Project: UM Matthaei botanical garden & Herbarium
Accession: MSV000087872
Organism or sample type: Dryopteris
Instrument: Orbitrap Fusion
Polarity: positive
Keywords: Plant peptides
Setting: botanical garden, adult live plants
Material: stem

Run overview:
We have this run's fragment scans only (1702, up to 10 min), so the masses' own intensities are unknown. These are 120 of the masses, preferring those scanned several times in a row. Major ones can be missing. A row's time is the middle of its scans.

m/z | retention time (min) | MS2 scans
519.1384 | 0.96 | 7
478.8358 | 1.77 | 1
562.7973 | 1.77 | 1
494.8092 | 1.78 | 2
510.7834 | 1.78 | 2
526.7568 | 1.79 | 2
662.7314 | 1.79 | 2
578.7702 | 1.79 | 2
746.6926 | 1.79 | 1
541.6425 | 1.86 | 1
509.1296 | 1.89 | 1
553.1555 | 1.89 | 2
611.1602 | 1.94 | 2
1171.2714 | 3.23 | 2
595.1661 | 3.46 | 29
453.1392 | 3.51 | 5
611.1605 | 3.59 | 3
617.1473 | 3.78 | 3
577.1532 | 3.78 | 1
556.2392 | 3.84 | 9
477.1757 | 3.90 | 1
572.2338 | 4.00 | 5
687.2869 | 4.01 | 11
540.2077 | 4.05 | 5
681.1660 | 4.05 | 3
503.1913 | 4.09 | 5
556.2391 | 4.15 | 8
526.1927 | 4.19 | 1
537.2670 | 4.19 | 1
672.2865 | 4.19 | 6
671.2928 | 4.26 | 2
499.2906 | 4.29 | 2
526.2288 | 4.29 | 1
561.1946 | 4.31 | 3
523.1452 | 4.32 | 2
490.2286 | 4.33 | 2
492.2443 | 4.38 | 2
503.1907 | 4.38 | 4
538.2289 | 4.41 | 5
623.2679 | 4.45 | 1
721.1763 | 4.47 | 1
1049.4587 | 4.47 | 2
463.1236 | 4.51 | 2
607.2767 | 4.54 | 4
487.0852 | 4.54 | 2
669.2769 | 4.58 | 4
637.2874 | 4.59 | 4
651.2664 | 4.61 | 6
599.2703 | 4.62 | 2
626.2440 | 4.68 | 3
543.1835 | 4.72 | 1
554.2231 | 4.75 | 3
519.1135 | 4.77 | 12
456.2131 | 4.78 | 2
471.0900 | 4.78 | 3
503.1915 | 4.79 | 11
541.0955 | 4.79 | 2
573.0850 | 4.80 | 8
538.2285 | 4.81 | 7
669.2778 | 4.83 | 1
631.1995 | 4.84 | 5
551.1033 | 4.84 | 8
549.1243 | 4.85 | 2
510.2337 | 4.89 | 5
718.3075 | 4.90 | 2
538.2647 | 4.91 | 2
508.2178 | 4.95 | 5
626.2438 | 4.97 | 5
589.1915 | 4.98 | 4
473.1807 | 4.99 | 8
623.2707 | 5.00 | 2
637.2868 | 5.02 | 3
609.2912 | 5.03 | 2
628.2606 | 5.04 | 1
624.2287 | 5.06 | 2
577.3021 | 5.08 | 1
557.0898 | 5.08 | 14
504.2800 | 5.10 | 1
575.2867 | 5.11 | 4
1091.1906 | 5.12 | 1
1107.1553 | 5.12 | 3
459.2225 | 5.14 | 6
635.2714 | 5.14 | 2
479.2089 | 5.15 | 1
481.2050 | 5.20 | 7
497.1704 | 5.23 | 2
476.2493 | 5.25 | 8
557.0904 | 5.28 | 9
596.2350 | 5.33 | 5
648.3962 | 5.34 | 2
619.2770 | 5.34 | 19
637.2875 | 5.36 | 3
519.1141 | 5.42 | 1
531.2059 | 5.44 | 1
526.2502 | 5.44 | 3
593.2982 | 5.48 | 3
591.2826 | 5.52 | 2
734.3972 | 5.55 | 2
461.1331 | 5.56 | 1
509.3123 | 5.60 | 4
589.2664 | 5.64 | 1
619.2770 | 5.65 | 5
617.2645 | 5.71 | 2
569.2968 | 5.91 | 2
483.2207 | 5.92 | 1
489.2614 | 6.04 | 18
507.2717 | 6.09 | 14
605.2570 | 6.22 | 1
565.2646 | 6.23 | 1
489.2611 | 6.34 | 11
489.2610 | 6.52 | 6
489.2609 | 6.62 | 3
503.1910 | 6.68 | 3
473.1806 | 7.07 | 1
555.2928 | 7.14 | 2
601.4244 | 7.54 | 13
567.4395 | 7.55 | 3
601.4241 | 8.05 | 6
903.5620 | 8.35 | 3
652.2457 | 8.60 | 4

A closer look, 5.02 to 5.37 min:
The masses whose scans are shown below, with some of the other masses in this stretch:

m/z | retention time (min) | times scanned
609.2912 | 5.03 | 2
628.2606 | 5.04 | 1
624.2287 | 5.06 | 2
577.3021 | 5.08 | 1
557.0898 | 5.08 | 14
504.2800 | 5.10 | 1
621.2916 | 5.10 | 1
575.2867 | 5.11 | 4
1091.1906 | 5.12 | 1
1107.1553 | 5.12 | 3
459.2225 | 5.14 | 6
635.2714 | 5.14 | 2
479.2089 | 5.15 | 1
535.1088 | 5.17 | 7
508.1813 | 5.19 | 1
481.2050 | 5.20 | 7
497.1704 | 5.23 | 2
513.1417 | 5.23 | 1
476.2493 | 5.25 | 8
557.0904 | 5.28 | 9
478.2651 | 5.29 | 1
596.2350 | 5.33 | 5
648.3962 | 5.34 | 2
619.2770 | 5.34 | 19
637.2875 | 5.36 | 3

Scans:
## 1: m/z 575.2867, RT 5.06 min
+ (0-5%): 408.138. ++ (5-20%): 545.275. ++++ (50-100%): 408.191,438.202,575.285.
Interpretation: Ion formula probably C32H39N4O6+. Confidence 0.63.
Peak assignments:
  575.285 precursor
  545.275 C31H37N4O5+ (CH2O lost)
  438.202 C24H28N3O5+
  408.191 C23H26N3O4+

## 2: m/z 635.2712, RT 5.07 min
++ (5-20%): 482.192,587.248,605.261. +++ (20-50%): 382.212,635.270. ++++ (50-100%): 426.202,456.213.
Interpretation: Likely formula C33H38N4O9 ([M+H]+, ion C33H39N4O9+). Confidence 0.86. Class: Tetrapyrroles and derivatives. This scan alone may not settle the call.
Peak assignments:
  635.270 precursor
  605.261 C32H37N4O8+ (CH2O lost)
  587.248 C32H35N4O7+ (CH4O2 lost)
  482.192 C25H28N3O7+
  456.213 C24H30N3O6+
  426.202 C23H28N3O5+
  382.212 C22H28N3O3+

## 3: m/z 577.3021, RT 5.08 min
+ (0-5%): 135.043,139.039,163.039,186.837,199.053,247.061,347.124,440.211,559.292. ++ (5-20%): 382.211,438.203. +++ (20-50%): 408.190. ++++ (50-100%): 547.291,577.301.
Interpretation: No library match. No confident formula. Precursor loses CH2O to 547.291. Fragments with one fitting formula: 139.039 C7H7O3+.

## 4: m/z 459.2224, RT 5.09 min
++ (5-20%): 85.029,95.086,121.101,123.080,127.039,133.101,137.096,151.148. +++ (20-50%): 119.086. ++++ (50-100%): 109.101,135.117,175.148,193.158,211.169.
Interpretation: [M+H]+ of C22H34O10; a weak lead is CC1=CC(=O)CC(C)(C)C1CCC(C)OC1OC(COC(=O)CC(=O)O)C(O)C(O)C1O or something close to it. Confidence 0.70. Class: Fatty Acyls.
Peak assignments:
  211.169 C13H23O2+
  193.158 C13H21O+
  175.148 C13H19+
  151.148 C11H19+
  137.096 C9H13O+
  135.117 C10H15+
  133.101 C10H13+
  127.039 C6H7O3+
  123.080 C8H11O+
  121.101 C9H13+
  119.086 C9H11+
  109.101 C8H13+
  95.086 C7H11+
  85.029 C4H5O2+

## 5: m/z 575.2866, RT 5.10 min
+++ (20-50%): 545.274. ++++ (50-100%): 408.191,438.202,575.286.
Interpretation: Ion formula probably C32H39N4O6+. Confidence 0.63.
Peak assignments:
  575.286 precursor
  545.274 C31H37N4O5+ (CH2O lost)
  438.202 C24H28N3O5+
  408.191 C23H26N3O4+

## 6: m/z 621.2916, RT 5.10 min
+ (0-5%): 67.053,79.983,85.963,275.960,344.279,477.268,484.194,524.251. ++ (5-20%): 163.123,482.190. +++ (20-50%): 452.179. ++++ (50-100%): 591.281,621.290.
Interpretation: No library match. No confident formula. Precursor loses CH2O to 591.281. Fragments with one fitting formula: 163.123 C10H15N2+.

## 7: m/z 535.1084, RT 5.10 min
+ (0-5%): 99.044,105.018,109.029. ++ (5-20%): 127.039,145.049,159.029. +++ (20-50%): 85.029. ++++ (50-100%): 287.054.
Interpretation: [M+H]+ of C24H22O14; probably UNII-Y21Y84KXUM, O=C(O)CC(=O)OCC1OC(Oc2c(-c3ccc(O)cc3)oc3cc(O)cc(O)c3c2=O)C(O)C(O)C1O or a near isomer. Confidence 0.76. Class: Flavonoids.
Peak assignments:
  287.054 C15H11O6+
  159.029 C6H7O5+
  145.049 C6H9O4+
  127.039 C6H7O3+
  109.029 C6H5O2+
  105.018 C3H5O4+
  99.044 C5H7O2+
  85.029 C4H5O2+

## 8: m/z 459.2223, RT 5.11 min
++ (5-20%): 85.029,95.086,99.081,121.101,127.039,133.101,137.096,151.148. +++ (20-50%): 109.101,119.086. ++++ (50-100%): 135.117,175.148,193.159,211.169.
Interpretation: [M+H]+ of C22H34O10; a weak lead is CC1=CC(=O)CC(C)(C)C1CCC(C)OC1OC(COC(=O)CC(=O)O)C(O)C(O)C1O or something close to it. Confidence 0.70. Class: Fatty Acyls.
Peak assignments:
  211.169 C13H23O2+
  193.159 C13H21O+
  175.148 C13H19+
  151.148 C11H19+
  137.096 C9H13O+
  135.117 C10H15+
  133.101 C10H13+
  127.039 C6H7O3+
  121.101 C9H13+
  119.086 C9H11+
  109.101 C8H13+
  99.081 C6H11O+
  95.086 C7H11+
  85.029 C4H5O2+

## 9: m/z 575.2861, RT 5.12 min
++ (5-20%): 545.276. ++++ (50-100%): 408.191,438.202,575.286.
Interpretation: Ion formula probably C32H39N4O6+. Confidence 0.63.
Peak assignments:
  575.286 precursor
  545.276 C31H37N4O5+ (CH2O lost)
  438.202 C24H28N3O5+
  408.191 C23H26N3O4+

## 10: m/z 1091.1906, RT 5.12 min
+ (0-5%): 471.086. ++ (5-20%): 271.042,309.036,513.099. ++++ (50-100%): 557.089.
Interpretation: Composition C48H44NaO28+; not identified further. Some main peaks are unassigned, so the spectrum may be mixed.

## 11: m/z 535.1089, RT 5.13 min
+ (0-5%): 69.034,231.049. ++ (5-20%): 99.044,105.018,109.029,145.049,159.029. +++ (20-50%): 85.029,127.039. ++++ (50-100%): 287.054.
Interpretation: [M+H]+ of C24H22O14; probably UNII-Y21Y84KXUM, O=C(O)CC(=O)OCC1OC(Oc2c(-c3ccc(O)cc3)oc3cc(O)cc(O)c3c2=O)C(O)C(O)C1O or a near isomer. Confidence 0.75. Class: Flavonoids.
Peak assignments:
  287.054 C15H11O6+
  231.049 C9H11O7+
  159.029 C6H7O5+
  145.049 C6H9O4+
  127.039 C6H7O3+
  109.029 C6H5O2+
  105.018 C3H5O4+
  99.044 C5H7O2+
  85.029 C4H5O2+
  69.034 C4H5O+

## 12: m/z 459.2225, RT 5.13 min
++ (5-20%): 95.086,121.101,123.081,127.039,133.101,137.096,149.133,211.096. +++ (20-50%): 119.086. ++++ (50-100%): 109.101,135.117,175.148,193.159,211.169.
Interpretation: [M+H]+ of C22H34O10; a weak lead is CC1=CC(=O)CC(C)(C)C1CCC(C)OC1OC(COC(=O)CC(=O)O)C(O)C(O)C1O or something close to it. Confidence 0.70. Class: Fatty Acyls.
Peak assignments:
  211.169 C13H23O2+
  211.096 C11H15O4+
  193.159 C13H21O+
  175.148 C13H19+
  149.133 C11H17+
  137.096 C9H13O+
  135.117 C10H15+
  133.101 C10H13+
  127.039 C6H7O3+
  123.081 C8H11O+
  121.101 C9H13+
  119.086 C9H11+
  109.101 C8H13+
  95.086 C7H11+

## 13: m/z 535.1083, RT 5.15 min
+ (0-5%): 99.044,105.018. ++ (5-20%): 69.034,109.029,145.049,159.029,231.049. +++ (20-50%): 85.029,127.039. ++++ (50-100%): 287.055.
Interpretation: [M+H]+ of C24H22O14; probably UNII-Y21Y84KXUM, O=C(O)CC(=O)OCC1OC(Oc2c(-c3ccc(O)cc3)oc3cc(O)cc(O)c3c2=O)C(O)C(O)C1O or a near isomer. Confidence 0.76. Class: Flavonoids.
Peak assignments:
  287.055 C15H11O6+
  231.049 C9H11O7+
  159.029 C6H7O5+
  145.049 C6H9O4+
  127.039 C6H7O3+
  109.029 C6H5O2+
  105.018 C3H5O4+
  99.044 C5H7O2+
  85.029 C4H5O2+
  69.034 C4H5O+

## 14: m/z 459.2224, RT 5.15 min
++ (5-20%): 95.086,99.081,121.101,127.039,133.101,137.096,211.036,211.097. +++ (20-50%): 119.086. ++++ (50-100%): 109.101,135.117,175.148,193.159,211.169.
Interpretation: [M+H]+ of C22H34O10; a weak lead is CC1=CC(=O)CC(C)(C)C1CCC(C)OC1OC(COC(=O)CC(=O)O)C(O)C(O)C1O or something close to it. Confidence 0.70. Class: Fatty Acyls.
Peak assignments:
  211.169 C13H23O2+
  211.097 C11H15O4+
  193.159 C13H21O+
  175.148 C13H19+
  137.096 C9H13O+
  135.117 C10H15+
  133.101 C10H13+
  127.039 C6H7O3+
  121.101 C9H13+
  119.086 C9H11+
  109.101 C8H13+
  99.081 C6H11O+
  95.086 C7H11+

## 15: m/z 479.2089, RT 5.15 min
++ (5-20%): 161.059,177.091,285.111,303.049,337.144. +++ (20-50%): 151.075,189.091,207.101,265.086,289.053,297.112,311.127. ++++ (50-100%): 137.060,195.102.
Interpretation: Ion formula probably C28H31O7+. Confidence 0.81.
Peak assignments:
  337.144 C21H21O4+
  311.127 C19H19O4+
  303.049 C15H11O7+
  297.112 C18H17O4+
  285.111 C17H17O4+
  265.086 C17H13O3+
  207.101 C12H15O3+
  195.102 C11H15O3+
  189.091 C12H13O2+
  177.091 C11H13O2+
  161.059 C10H9O2+
  151.075 C9H11O2+
  137.060 C8H9O2+

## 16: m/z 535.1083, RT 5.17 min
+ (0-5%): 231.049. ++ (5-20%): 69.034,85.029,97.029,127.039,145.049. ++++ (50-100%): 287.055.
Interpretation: [M+H]+ of C24H22O14; probably UNII-Y21Y84KXUM, O=C(O)CC(=O)OCC1OC(Oc2c(-c3ccc(O)cc3)oc3cc(O)cc(O)c3c2=O)C(O)C(O)C1O or a near isomer. Confidence 0.76. Class: Flavonoids.
Peak assignments:
  287.055 C15H11O6+
  231.049 C9H11O7+
  145.049 C6H9O4+
  127.039 C6H7O3+
  97.029 C5H5O2+
  85.029 C4H5O2+
  69.034 C4H5O+

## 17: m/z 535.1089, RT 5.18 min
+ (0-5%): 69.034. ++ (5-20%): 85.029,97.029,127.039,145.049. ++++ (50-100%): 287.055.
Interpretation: [M+H]+ of C24H22O14; probably UNII-Y21Y84KXUM, O=C(O)CC(=O)OCC1OC(Oc2c(-c3ccc(O)cc3)oc3cc(O)cc(O)c3c2=O)C(O)C(O)C1O or a near isomer. Confidence 0.76. Class: Flavonoids.
Peak assignments:
  287.055 C15H11O6+
  145.049 C6H9O4+
  127.039 C6H7O3+
  97.029 C5H5O2+
  85.029 C4H5O2+
  69.034 C4H5O+

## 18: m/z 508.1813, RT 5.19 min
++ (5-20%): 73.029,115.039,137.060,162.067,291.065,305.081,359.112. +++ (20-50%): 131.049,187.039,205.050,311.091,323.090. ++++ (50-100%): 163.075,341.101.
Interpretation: Ion formula probably C24H30NO11+. Confidence 0.81.
Peak assignments:
  359.112 C19H19O7+
  341.101 C19H17O6+
  311.091 C18H15O5+
  205.050 C11H9O4+
  187.039 C11H7O3+
  163.075 C10H11O2+
  162.067 C10H10O2+•
  137.060 C8H9O2+
  131.049 C9H7O+
  115.039 C5H7O3+
  73.029 C3H5O2+

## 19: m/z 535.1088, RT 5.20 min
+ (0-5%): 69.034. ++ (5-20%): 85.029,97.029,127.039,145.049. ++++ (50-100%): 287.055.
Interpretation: [M+H]+ of C24H22O14; probably UNII-Y21Y84KXUM, O=C(O)CC(=O)OCC1OC(Oc2c(-c3ccc(O)cc3)oc3cc(O)cc(O)c3c2=O)C(O)C(O)C1O or a near isomer. Confidence 0.76. Class: Flavonoids.
Peak assignments:
  287.055 C15H11O6+
  145.049 C6H9O4+
  127.039 C6H7O3+
  97.029 C5H5O2+
  85.029 C4H5O2+
  69.034 C4H5O+

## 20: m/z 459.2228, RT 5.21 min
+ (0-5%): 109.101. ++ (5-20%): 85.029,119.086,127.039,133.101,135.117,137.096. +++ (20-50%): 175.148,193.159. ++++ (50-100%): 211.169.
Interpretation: [M+H]+ of C22H34O10; a weak lead is CC1=CC(=O)CC(C)(C)C1CCC(C)OC1OC(COC(=O)CC(=O)O)C(O)C(O)C1O or something close to it. Confidence 0.68. Class: Fatty Acyls.
Peak assignments:
  211.169 C13H23O2+
  193.159 C13H21O+
  175.148 C13H19+
  137.096 C9H13O+
  135.117 C10H15+
  133.101 C10H13+
  127.039 C6H7O3+
  119.086 C9H11+
  109.101 C8H13+
  85.029 C4H5O2+

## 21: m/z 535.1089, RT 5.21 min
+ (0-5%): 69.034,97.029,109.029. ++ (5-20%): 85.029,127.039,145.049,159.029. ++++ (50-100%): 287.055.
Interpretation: [M+H]+ of C24H22O14; probably UNII-Y21Y84KXUM, O=C(O)CC(=O)OCC1OC(Oc2c(-c3ccc(O)cc3)oc3cc(O)cc(O)c3c2=O)C(O)C(O)C1O or a near isomer. Confidence 0.76. Class: Flavonoids.
Peak assignments:
  287.055 C15H11O6+
  159.029 C6H7O5+
  145.049 C6H9O4+
  127.039 C6H7O3+
  109.029 C6H5O2+
  97.029 C5H5O2+
  85.029 C4H5O2+
  69.034 C4H5O+

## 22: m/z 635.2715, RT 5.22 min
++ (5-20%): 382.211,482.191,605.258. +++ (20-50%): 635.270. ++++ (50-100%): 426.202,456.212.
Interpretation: Ion formula probably C33H39N4O9+. This scan alone may not settle the call. Confidence 0.77.
Peak assignments:
  635.270 precursor
  605.258 C32H37N4O8+ (CH2O lost)
  482.191 C25H28N3O7+
  456.212 C24H30N3O6+
  426.202 C23H28N3O5+
  382.211 C22H28N3O3+

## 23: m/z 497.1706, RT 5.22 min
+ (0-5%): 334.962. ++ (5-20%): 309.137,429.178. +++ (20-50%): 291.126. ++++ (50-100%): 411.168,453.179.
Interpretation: Reads as nickel adduct ion (NiC18H37N3O7S+). Confidence 0.57.

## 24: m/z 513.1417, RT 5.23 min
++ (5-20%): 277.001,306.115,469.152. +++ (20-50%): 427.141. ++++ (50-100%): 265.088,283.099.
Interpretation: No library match. No confident formula. Precursor loses CO2 to 469.152, C3H2O3 to 427.141.

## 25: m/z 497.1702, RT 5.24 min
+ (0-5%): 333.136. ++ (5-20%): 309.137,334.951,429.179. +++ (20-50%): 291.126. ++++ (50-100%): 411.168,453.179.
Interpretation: Reads as nickel adduct ion (NiC18H37N3O7S+). Confidence 0.57.

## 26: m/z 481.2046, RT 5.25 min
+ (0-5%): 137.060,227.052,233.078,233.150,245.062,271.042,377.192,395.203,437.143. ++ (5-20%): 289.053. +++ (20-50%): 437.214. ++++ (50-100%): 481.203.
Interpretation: Comes out with scan 4, and the two masses fit one molecule, C22H34O10, as [M+H]+ there and [M+Na]+ here. So this ion is probably C22H34NaO10+.
Possible structures for C22H34O10 [M+Na]+ (probability):
  CC1=CC(=O)CC(C)(C)C1CCC(C)OC1OC(COC(=O)CC(=O)O)C(O)C(O)C1O (0.34)
  something else (0.66)
Peak assignments:
  481.203 precursor
  437.214 C21H34NaO8+ (CO2 lost)
  437.143 C19H26NaO10+ (C3H8 lost)
  395.203 C19H32NaO7+ (C3H2O3 lost)
  377.192 C19H30NaO6+
  289.053 C9H14NaO9+
  271.042 C9H12NaO8+
  233.078 C11H14NaO4+
  137.060 C8H9O2+

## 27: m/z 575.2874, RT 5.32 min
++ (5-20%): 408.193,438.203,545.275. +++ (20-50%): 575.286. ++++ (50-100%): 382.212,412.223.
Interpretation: Ion formula probably C32H39N4O6+. This scan alone may not settle the call. Confidence 0.87.
Peak assignments:
  575.286 precursor
  545.275 C31H37N4O5+ (CH2O lost)
  438.203 C24H28N3O5+
  412.223 C23H30N3O4+
  408.193 C23H26N3O4+
  382.212 C22H28N3O3+

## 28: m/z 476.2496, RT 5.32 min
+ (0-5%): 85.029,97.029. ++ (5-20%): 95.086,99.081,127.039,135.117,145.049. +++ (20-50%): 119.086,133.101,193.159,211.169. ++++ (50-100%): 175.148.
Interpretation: Likely formula C22H34O10 ([M+NH4]+, ion C22H38NO10+). Confidence 0.94.
Possible structures for C22H34O10 [M+NH4]+ (probability):
  CC1=CC(=O)CC(C)(C)C1CCC(C)OC1OC(COC(=O)CC(=O)O)C(O)C(O)C1O (0.38)
  CC(=O)CCC1=C(C)CC(OC2OC(COC(=O)CC(=O)O)C(O)C(O)C2O)CC1(C)C (in silico) (0.04)
  something else (0.58)
Peak assignments:
  211.169 C13H23O2+
  193.159 C13H21O+
  175.148 C13H19+
  145.049 C6H9O4+
  135.117 C10H15+
  133.101 C10H13+
  127.039 C6H7O3+
  119.086 C9H11+
  99.081 C6H11O+
  97.029 C5H5O2+
  95.086 C7H11+
  85.029 C4H5O2+

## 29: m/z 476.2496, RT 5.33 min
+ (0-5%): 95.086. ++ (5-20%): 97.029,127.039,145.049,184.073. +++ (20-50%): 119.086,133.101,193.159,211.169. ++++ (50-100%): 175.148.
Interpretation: Likely formula C22H34O10 ([M+NH4]+, ion C22H38NO10+). Confidence 0.93.
Possible structures for C22H34O10 [M+NH4]+ (probability):
  CC1=CC(=O)CC(C)(C)C1CCC(C)OC1OC(COC(=O)CC(=O)O)C(O)C(O)C1O (0.38)
  CC(=O)CCC1=C(C)CC(OC2OC(COC(=O)CC(=O)O)C(O)C(O)C2O)CC1(C)C (in silico) (0.04)
  something else (0.58)
Peak assignments:
  211.169 C13H23O2+
  193.159 C13H21O+
  175.148 C13H19+
  145.049 C6H9O4+
  133.101 C10H13+
  127.039 C6H7O3+
  119.086 C9H11+
  97.029 C5H5O2+
  95.086 C7H11+

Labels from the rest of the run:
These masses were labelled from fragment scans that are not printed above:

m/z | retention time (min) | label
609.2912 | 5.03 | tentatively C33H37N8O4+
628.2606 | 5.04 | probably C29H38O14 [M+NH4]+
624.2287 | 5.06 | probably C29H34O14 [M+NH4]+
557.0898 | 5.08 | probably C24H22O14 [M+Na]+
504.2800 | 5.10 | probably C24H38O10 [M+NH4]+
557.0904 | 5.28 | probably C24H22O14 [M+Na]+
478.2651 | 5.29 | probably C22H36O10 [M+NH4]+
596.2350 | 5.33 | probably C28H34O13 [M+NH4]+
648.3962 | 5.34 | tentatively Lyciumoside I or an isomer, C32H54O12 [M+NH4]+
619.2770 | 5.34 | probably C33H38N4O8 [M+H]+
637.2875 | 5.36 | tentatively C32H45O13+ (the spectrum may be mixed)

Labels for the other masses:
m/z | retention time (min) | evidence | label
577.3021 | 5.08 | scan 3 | unlabelled
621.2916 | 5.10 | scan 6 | unlabelled
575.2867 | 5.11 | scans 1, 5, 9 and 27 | tentatively C32H39N4O6+
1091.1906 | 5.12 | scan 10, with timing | probably [2M+Na]+ of the molecule that gives 557.0898 (C24H22O14)
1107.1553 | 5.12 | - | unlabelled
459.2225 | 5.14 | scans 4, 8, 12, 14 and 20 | tentatively CC1=CC(=O)CC(C)(C)C1CCC(C)OC1OC(COC(=O)CC(=O)O)C(O)C(O)C1O or an isomer, C22H34O10 [M+H]+
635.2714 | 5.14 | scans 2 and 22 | probably C33H38N4O9 [M+H]+
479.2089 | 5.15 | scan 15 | tentatively C28H31O7+
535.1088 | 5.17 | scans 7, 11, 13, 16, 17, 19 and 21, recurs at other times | likely UNII-Y21Y84KXUM or an isomer, C24H22O14 [M+H]+ (perhaps background, or a peak's tail)
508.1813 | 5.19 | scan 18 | tentatively C24H30NO11+
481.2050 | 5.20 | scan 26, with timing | probably [M+Na]+ of the molecule that gives 459.2225 (C22H34O10)
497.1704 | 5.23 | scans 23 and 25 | probably a nickel adduct ion
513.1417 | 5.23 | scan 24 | unlabelled
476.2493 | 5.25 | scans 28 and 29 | probably C22H34O10 [M+NH4]+

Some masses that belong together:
- At 5.08 min, 2 masses probably come from one molecule, C24H22O14: 557.0898 [M+Na]+ and 1091.1906 [2M+Na]+.
- At 5.14 min, 2 masses probably come from one molecule, tentatively CC1=CC(=O)CC(C)(C)C1CCC(C)OC1OC(COC(=O)CC(=O)O)C(O)C(O)C1O or an isomer (C22H34O10): 459.2225 [M+H]+ and 481.2050 [M+Na]+.